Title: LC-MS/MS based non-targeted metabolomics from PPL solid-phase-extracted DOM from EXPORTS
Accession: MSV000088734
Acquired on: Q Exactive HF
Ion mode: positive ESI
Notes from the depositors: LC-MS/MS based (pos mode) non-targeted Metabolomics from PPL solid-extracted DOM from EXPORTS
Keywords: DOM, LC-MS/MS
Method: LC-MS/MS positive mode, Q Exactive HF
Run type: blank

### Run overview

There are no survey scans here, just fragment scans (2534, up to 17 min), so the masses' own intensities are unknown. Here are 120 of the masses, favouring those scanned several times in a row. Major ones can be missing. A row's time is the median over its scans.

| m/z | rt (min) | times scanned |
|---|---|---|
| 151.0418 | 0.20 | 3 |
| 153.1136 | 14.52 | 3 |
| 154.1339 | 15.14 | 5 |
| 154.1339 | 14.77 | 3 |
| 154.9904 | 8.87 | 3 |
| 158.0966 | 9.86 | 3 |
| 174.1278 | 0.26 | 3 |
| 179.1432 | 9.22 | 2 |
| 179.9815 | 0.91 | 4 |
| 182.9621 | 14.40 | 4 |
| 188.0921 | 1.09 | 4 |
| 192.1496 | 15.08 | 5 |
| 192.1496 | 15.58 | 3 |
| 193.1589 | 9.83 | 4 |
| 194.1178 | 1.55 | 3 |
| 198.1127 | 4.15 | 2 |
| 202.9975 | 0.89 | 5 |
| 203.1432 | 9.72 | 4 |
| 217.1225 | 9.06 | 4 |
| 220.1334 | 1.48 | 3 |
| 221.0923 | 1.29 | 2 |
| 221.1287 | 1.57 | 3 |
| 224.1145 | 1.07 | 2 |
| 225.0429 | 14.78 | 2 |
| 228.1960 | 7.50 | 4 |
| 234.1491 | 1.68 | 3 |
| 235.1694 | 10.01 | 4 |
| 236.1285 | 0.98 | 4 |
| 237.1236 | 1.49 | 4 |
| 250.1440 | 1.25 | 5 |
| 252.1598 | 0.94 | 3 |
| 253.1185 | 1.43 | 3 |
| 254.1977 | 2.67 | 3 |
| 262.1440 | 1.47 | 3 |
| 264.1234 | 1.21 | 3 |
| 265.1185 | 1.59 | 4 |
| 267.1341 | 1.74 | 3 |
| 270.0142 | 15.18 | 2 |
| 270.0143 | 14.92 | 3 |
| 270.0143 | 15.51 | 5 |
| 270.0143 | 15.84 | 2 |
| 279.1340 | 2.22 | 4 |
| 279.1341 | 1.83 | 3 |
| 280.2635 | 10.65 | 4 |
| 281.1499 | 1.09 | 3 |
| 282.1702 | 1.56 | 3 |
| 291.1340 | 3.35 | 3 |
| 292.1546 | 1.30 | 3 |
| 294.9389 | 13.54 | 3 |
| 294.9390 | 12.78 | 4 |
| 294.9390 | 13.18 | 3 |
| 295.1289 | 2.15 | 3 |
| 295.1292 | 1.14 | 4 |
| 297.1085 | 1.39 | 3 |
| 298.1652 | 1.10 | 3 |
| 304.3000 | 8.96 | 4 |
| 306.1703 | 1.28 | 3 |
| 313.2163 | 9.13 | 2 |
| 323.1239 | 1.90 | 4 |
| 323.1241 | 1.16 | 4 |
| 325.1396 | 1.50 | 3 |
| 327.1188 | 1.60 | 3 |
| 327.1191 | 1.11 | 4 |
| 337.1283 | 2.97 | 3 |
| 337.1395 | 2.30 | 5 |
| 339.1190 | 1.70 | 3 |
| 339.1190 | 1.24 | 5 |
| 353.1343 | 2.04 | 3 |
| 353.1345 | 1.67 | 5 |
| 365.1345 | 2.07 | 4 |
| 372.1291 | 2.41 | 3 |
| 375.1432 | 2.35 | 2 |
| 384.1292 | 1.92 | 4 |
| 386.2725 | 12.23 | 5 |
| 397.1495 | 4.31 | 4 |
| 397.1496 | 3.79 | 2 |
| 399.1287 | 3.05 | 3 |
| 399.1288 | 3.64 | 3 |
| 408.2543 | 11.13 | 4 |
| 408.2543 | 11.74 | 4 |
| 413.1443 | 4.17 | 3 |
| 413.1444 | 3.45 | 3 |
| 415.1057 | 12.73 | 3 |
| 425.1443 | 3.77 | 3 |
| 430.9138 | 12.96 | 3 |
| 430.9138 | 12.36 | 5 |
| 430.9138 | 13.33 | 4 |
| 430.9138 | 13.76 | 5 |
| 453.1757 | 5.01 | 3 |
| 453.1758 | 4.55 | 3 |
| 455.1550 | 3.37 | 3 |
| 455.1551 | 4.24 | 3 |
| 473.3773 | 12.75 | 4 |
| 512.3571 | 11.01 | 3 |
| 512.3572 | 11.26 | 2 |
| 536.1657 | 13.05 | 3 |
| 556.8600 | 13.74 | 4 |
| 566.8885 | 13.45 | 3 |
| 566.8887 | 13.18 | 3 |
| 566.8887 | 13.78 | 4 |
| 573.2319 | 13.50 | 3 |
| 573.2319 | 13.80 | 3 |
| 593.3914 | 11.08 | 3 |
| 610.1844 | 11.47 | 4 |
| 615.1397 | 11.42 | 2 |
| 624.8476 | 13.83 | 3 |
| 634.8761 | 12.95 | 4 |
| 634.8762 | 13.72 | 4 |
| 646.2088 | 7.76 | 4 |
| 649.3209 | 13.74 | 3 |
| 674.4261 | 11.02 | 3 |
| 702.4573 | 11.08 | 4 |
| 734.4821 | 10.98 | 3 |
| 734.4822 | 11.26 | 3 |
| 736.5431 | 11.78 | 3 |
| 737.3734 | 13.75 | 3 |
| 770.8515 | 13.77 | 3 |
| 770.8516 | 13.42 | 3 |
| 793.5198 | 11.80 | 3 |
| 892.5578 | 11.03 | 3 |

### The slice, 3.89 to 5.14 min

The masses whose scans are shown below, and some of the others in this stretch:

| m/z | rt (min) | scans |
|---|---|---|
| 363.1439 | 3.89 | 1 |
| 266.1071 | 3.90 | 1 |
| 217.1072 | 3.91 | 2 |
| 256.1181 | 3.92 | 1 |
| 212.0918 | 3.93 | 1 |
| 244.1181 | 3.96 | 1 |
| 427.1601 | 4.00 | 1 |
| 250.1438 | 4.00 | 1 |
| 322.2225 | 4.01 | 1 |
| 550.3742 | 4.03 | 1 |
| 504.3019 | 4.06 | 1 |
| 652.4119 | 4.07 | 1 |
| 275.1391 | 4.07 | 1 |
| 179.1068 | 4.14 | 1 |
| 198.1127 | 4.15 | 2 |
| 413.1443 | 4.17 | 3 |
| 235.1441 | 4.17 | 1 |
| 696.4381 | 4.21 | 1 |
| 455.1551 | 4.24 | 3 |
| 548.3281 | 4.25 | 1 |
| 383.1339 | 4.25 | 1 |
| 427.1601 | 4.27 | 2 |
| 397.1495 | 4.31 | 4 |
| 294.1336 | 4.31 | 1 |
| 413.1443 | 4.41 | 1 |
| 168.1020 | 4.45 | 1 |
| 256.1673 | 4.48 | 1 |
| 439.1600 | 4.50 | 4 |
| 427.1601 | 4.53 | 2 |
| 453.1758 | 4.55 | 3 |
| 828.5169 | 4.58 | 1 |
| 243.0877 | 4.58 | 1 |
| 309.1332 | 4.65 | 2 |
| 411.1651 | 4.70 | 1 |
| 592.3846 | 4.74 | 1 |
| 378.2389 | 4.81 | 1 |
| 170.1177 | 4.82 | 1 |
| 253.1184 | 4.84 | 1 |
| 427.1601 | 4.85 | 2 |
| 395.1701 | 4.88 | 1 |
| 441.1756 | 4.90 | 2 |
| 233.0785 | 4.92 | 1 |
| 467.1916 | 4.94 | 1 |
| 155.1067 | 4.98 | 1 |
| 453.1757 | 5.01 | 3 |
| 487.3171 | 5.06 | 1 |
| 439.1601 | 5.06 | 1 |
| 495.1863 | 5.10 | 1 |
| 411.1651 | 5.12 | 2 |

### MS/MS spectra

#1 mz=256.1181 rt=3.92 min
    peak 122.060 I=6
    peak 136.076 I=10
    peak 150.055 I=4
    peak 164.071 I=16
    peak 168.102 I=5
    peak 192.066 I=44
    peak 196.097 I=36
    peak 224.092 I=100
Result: C12H18NO5+; most likely C12H17NO5 as [M+H]+. No structure assigned. (p = 0.94).
Ranked candidates for C12H17NO5 [M+H]+:
- 8% COC(=O)CCC1(C)C=C(CC(=O)OC)NC1=O
- 6% COC(=O)C=C1CNC(=O)C1(C)CCC(=O)OC
- 4% COC(=O)CCC1C(=O)NC2(C)OC(=O)CC12C
- 82% not listed
Fragment ions:
- 122.060: C7H8NO+
- 136.076: C8H10NO+
- 164.071: C9H10NO2+ (C3H8O3 lost)
- 168.102: C9H14NO2+ (C3H4O3 lost)
- 192.066: C10H10NO3+
- 196.097: C10H14NO3+ (C2H4O2 lost)
- 224.092: C11H14NO4+ (CH4O lost)

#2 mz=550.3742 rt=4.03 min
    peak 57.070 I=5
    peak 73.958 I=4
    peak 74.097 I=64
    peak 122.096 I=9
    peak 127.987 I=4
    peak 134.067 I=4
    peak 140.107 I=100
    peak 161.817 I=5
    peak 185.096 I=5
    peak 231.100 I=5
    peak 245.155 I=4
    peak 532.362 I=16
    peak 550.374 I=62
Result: C31H52NO7+; most likely C31H51NO7 as [M+H]+. No structure assigned. (p = 0.70).
Fragment ions:
- 57.070: C4H9+
- 74.097: C4H12N+
- 122.096: C8H12N+
- 140.107: C8H14NO+
- 185.096: C13H13O+
- 245.155: C16H21O2+
- 550.374: C31H52NO7+ precursor

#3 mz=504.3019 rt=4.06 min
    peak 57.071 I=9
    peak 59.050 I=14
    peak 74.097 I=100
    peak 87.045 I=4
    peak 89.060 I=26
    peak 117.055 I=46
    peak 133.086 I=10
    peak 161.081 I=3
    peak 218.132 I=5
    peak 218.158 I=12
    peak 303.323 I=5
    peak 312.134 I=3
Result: Ion formula C21H46NO12+; adduct and structure open. (p = 0.98). Likely class: Carboxylic acids and derivatives.
Fragment ions:
- 57.071: C4H9+
- 59.050: C3H7O+
- 89.060: C4H9O2+
- 117.055: C5H9O3+
- 133.086: C6H13O3+

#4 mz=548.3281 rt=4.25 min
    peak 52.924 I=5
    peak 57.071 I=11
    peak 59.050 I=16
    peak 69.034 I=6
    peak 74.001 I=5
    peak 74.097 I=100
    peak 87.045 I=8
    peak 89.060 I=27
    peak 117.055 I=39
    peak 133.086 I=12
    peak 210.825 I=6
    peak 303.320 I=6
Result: Ion formula C23H50NO13+; adduct and structure open. (p = 0.98).
Fragment ions:
- 57.071: C4H9+
- 59.050: C3H7O+
- 69.034: C4H5O+
- 87.045: C4H7O2+
- 89.060: C4H9O2+
- 117.055: C5H9O3+
- 133.086: C6H13O3+

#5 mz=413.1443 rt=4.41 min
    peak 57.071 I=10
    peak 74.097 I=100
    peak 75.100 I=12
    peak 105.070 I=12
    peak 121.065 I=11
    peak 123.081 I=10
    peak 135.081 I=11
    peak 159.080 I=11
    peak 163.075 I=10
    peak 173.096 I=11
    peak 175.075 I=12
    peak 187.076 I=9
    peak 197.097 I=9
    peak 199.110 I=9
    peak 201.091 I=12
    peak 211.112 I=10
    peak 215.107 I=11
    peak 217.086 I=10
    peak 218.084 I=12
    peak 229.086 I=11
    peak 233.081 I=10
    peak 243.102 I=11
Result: Ion formula probably C19H25O10+.

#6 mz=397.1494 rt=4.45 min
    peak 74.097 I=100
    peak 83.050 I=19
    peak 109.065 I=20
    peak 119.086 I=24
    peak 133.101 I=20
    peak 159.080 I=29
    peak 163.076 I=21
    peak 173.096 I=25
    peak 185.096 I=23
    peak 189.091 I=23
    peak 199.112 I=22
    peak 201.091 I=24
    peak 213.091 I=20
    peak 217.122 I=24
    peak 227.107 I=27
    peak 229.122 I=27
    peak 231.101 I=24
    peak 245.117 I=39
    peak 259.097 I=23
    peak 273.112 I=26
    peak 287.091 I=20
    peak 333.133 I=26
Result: C19H25O9+; most likely C19H24O9 as [M+H]+. No structure assigned. (p = 0.83).
Ranked candidates for C19H24O9 [M+H]+:
- 38% Hirsutolide, CC(=O)OCC1=C2C(=CC3(C)CCC(O)(O3)C(C)(O)CC2OC(C)=O)OC1=O
- 11% CC1=CC2OC3C(OC(=O)CCC(=O)O)CC(C)(C34CO4)C2(CO)C(O)C1=O
- 3% CC(=O)OCC1=C2C(=CC3(C)CCC(O)(O3)C(C)(OC(C)=O)CC2O)OC1=O
- 48% not listed
Fragment ions:
- 83.050: C5H7O+
- 109.065: C7H9O+
- 119.086: C9H11+
- 133.101: C10H13+
- 159.080: C11H11O+
- 163.076: C10H11O2+
- 173.096: C12H13O+
- 185.096: C13H13O+
- 189.091: C12H13O2+
- 199.112: C14H15O+
- 201.091: C13H13O2+
- 213.091: C14H13O2+
- 217.122: C14H17O2+
- 227.107: C15H15O2+
- 231.101: C14H15O3+
- 245.117: C15H17O3+
- 259.097: C15H15O4+

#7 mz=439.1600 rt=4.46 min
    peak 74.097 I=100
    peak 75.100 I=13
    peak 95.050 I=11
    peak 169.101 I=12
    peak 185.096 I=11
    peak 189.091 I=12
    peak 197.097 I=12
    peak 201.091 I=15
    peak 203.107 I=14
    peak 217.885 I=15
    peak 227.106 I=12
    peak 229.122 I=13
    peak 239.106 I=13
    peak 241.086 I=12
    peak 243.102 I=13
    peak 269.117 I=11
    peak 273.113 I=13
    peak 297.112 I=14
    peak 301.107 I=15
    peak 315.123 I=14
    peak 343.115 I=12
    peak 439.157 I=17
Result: Ion formula probably C21H27O10+. (p = 0.75).
Fragment ions:
- 95.050: C6H7O+
- 169.101: C13H13+
- 185.096: C13H13O+
- 189.091: C12H13O2+
- 197.097: C14H13O+
- 201.091: C13H13O2+
- 203.107: C13H15O2+
- 241.086: C15H13O3+
- 243.102: C15H15O3+
- 273.113: C16H17O4+
- 297.112: C18H17O4+
- 315.123: C18H19O5+
- 439.157: C21H27O10+ precursor

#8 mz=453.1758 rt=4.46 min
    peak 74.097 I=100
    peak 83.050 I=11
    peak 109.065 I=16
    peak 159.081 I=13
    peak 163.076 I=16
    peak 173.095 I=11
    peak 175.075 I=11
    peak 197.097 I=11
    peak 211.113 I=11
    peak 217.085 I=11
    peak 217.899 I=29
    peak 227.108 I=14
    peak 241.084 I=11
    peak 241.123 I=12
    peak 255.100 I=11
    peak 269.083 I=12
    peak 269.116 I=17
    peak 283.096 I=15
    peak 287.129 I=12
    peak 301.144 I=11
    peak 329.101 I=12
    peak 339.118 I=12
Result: Ion formula probably C22H29O10+. This scan alone may not settle the call.

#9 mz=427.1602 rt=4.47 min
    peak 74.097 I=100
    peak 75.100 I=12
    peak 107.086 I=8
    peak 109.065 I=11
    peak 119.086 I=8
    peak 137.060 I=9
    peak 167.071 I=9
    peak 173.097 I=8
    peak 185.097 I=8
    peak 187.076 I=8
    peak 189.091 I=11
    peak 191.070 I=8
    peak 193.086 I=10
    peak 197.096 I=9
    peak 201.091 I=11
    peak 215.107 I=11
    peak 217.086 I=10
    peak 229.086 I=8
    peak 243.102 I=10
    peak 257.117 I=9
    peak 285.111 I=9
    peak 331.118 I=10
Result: Ion formula probably C20H27O10+. Another ion of the same compound would help confirm this. Some main peaks are unassigned, so the spectrum may be mixed.

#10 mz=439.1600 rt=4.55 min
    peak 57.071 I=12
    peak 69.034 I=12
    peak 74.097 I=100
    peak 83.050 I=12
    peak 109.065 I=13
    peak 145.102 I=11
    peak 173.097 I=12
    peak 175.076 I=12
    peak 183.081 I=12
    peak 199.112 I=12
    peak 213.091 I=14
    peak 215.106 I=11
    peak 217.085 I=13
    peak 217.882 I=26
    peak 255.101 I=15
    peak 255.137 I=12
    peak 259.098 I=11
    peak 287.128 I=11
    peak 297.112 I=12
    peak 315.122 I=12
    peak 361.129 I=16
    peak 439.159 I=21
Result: Ion formula probably C21H27O10+.

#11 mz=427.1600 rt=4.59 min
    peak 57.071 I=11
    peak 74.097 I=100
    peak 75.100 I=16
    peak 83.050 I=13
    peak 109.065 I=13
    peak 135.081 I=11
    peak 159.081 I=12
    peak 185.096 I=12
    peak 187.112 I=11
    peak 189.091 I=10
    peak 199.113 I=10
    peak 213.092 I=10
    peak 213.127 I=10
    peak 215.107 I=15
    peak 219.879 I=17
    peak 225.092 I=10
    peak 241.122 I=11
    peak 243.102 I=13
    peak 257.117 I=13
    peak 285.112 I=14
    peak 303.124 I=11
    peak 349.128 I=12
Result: Ion formula probably C20H27O10+. Another ion of the same compound would help confirm this. (p = 0.86).
Fragment ions:
- 57.071: C4H9+
- 83.050: C5H7O+
- 109.065: C7H9O+
- 135.081: C9H11O+
- 159.081: C11H11O+
- 185.096: C13H13O+
- 187.112: C13H15O+
- 189.091: C12H13O2+
- 199.113: C14H15O+
- 213.092: C14H13O2+
- 215.107: C14H15O2+
- 225.092: C15H13O2+
- 243.102: C15H15O3+
- 257.117: C16H17O3+
- 285.112: C17H17O4+
- 303.124: C17H19O5+

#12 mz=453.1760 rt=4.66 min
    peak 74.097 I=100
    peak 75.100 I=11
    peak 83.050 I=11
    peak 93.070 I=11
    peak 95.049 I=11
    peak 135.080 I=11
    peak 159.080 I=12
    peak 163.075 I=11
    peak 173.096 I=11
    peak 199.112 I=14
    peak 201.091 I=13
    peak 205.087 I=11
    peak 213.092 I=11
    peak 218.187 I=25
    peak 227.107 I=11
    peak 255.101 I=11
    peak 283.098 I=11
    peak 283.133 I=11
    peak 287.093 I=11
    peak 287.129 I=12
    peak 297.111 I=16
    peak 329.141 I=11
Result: Ion formula probably C22H29O10+. (p = 0.58).
Fragment ions:
- 83.050: C5H7O+
- 93.070: C7H9+
- 95.049: C6H7O+
- 135.080: C9H11O+
- 159.080: C11H11O+
- 163.075: C10H11O2+
- 173.096: C12H13O+
- 199.112: C14H15O+
- 201.091: C13H13O2+
- 205.087: C12H13O3+
- 213.092: C14H13O2+
- 227.107: C15H15O2+
- 287.093: C16H15O5+
- 287.129: C17H19O4+

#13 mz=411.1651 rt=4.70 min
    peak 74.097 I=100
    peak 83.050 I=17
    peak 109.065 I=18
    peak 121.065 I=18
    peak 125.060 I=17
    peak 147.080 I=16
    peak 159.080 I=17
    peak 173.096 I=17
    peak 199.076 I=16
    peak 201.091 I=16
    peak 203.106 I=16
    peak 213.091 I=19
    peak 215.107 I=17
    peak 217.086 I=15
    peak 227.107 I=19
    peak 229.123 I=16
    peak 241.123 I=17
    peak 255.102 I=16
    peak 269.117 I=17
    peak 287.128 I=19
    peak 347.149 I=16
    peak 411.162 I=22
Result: Ion formula probably C20H27O9+. (p = 0.84).
Ranked candidates for C20H26O9 [M+H]+:
- 9% CCC(=O)OC1CC(C)(O)C2(O)CCC(C)(C=C3OC(=O)C(COC(C)=O)=C31)O2
- 4% 8beta-Propionyloxy-10beta-hydroxyhirsutinolide-13-O-acetate, CC(=O)OCC1=C2C(=CC3(C)CCC(O)(O3)C(C)(O)C(C)C2OC(C)=O)OC1=O
- 87% not listed
Fragment ions:
- 83.050: C5H7O+
- 109.065: C7H9O+
- 121.065: C8H9O+
- 125.060: C7H9O2+
- 147.080: C10H11O+
- 159.080: C11H11O+
- 173.096: C12H13O+
- 199.076: C13H11O2+
- 201.091: C13H13O2+
- 213.091: C14H13O2+
- 215.107: C14H15O2+
- 217.086: C13H13O3+
- 227.107: C15H15O2+
- 229.123: C15H17O2+
- 241.123: C16H17O2+
- 287.128: C17H19O4+
- 347.149: C19H23O6+ (CH2O2 + H2O lost)
- 411.162: C20H27O9+ precursor

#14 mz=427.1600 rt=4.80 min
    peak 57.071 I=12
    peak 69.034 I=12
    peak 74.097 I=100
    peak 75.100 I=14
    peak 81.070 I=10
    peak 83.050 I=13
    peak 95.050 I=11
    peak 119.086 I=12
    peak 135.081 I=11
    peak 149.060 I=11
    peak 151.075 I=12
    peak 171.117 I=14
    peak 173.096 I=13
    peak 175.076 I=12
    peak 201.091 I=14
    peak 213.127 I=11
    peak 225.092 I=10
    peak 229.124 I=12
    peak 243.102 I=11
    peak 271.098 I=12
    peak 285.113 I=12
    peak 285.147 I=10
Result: Ion formula probably C20H27O10+. Another ion of the same compound would help confirm this. (p = 0.85).
Fragment ions:
- 57.071: C4H9+
- 69.034: C4H5O+
- 81.070: C6H9+
- 83.050: C5H7O+
- 95.050: C6H7O+
- 119.086: C9H11+
- 135.081: C9H11O+
- 149.060: C9H9O2+
- 151.075: C9H11O2+
- 171.117: C13H15+
- 175.076: C11H11O2+
- 201.091: C13H13O2+
- 213.127: C15H17O+
- 225.092: C15H13O2+
- 229.124: C15H17O2+
- 243.102: C15H15O3+
- 285.113: C17H17O4+

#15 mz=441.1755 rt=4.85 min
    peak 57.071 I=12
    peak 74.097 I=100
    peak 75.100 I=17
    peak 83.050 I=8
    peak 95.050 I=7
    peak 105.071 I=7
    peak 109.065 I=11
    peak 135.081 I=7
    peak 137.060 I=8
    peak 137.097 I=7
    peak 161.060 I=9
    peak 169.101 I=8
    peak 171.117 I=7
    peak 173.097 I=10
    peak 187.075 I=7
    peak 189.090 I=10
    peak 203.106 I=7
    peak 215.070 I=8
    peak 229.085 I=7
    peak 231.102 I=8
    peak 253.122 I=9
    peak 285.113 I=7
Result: Ion formula probably C21H29O10+. Another ion of the same compound would help confirm this. Some main peaks are unassigned, so the spectrum may be mixed.

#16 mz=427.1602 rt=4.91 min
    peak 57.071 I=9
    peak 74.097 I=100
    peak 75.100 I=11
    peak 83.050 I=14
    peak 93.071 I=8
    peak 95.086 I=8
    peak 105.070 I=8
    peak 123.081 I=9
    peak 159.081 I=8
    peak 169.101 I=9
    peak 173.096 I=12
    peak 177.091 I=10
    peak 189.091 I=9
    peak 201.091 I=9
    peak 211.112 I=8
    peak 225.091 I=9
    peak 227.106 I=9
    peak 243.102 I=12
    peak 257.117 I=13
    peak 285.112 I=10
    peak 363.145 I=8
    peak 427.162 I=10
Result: Ion formula probably C20H27O10+. Another ion of the same compound would help confirm this. Some main peaks are unassigned, so the spectrum may be mixed.

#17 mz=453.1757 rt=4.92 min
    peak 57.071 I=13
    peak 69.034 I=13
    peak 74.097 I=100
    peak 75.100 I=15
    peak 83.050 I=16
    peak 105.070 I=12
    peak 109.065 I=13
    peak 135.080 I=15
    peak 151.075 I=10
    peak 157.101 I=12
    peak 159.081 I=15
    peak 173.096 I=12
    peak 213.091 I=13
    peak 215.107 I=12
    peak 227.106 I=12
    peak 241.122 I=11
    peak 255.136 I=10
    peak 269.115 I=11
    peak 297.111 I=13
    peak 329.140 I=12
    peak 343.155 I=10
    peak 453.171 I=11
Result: Ion formula probably C22H29O10+.

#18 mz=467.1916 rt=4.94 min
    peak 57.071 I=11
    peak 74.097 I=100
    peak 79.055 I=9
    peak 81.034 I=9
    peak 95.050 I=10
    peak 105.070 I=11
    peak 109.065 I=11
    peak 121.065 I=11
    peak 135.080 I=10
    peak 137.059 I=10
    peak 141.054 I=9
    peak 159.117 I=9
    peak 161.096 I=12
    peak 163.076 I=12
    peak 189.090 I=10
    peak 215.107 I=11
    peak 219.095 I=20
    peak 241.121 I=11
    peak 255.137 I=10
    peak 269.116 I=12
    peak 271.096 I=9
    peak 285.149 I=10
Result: Ion formula probably C23H31O10+. Another ion of the same compound would help confirm this.

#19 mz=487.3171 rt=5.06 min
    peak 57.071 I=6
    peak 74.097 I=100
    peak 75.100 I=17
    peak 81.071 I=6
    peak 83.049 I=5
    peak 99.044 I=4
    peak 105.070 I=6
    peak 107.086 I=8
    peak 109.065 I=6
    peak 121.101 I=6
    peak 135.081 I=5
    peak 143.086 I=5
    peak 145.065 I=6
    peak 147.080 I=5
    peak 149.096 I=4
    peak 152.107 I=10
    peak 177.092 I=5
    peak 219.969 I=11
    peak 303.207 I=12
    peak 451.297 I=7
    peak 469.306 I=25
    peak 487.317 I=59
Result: Ion formula C28H43N2O5+; adduct and structure open. (p = 0.98).
Fragment ions:
- 57.071: C4H9+
- 74.097: C4H12N+
- 81.071: C6H9+
- 83.049: C5H7O+
- 99.044: C5H7O2+
- 105.070: C8H9+
- 107.086: C8H11+
- 109.065: C7H9O+
- 121.101: C9H13+
- 135.081: C9H11O+
- 143.086: C11H11+
- 145.065: C10H9O+
- 147.080: C10H11O+
- 149.096: C10H13O+
- 152.107: C9H14NO+
- 177.092: C11H13O2+
- 303.207: C18H27N2O2+
- 451.297: C28H39N2O3+ (2 H2O lost)
- 469.306: C28H41N2O4+ (H2O lost)
- 487.317: C28H43N2O5+ precursor

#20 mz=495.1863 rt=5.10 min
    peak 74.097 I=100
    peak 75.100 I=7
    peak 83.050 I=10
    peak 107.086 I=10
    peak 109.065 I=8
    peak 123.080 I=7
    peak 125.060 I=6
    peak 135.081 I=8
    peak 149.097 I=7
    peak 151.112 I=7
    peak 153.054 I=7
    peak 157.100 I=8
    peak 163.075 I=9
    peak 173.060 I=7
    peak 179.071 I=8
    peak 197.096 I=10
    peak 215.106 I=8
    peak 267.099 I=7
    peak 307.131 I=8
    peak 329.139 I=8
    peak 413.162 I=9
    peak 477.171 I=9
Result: Low-mass fragments fit 151.112 C10H15O+, 135.081 C9H11O+, 123.080 C8H11O+, 109.065 C7H9O+, 107.086 C8H11+, 83.050 C5H7O+, 74.097 C4H12N+.

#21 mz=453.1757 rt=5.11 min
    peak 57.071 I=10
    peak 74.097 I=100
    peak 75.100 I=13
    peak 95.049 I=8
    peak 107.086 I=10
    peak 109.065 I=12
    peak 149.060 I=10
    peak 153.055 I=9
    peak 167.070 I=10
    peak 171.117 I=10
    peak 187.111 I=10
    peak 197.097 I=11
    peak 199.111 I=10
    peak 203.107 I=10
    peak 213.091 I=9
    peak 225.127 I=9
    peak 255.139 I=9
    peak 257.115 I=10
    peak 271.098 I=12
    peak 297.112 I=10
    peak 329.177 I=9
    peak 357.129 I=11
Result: Ion formula probably C22H29O10+. This scan alone may not settle the call. Some main peaks are unassigned, so the spectrum may be mixed.

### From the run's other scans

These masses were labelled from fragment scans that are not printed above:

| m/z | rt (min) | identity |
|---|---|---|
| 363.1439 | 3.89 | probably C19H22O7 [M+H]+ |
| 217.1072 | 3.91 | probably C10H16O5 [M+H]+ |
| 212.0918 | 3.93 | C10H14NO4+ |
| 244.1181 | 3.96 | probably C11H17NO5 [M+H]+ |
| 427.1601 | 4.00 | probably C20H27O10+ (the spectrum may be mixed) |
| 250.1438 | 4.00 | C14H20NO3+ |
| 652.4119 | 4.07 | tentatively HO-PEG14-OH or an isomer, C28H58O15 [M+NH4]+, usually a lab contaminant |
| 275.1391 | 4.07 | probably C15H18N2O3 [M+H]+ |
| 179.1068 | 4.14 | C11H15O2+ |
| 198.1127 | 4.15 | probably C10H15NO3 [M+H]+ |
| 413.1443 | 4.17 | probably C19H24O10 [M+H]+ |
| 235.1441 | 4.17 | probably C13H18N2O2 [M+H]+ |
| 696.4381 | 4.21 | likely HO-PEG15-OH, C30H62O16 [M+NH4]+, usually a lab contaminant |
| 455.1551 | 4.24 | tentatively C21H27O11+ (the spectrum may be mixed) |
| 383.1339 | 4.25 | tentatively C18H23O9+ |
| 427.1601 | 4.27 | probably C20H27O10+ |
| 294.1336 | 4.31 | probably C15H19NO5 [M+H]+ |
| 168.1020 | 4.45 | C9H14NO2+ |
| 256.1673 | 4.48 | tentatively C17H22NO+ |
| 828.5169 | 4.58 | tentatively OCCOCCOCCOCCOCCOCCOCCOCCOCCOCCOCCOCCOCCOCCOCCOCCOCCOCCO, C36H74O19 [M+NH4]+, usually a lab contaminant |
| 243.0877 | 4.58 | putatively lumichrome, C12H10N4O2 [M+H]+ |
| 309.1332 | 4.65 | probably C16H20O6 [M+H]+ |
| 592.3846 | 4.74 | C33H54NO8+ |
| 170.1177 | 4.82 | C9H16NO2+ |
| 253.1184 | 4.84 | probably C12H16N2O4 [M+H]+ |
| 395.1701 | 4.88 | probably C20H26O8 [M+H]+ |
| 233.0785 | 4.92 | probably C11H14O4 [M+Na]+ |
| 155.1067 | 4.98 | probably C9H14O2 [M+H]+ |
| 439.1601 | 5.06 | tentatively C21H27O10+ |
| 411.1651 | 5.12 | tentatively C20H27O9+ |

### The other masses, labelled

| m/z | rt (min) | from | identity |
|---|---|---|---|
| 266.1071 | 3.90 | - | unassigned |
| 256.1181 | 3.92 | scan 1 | probably C12H17NO5 [M+H]+ |
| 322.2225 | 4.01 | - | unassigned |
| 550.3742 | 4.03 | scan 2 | probably C31H51NO7 [M+H]+ |
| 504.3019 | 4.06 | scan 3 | C21H46NO12+, in a PEG-type series, so probably a contaminant |
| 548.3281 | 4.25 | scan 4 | C23H50NO13+, in a PEG-type series, so probably a contaminant |
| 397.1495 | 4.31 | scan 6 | probably C19H24O9 [M+H]+ |
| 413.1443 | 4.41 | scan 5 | tentatively C19H25O10+ |
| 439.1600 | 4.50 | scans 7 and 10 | tentatively C21H27O10+ |
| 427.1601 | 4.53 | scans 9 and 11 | tentatively C20H27O10+ (the spectrum may be mixed) |
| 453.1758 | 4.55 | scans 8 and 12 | tentatively C22H29O10+ |
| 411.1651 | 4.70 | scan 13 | tentatively C20H27O9+ |
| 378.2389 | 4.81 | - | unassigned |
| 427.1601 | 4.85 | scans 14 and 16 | tentatively C20H27O10+ |
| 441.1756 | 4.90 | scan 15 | tentatively C21H29O10+ (the spectrum may be mixed) |
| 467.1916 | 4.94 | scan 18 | tentatively C23H31O10+ |
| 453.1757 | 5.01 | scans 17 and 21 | tentatively C22H29O10+ |
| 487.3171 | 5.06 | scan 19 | C28H43N2O5+ |
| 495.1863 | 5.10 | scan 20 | unassigned |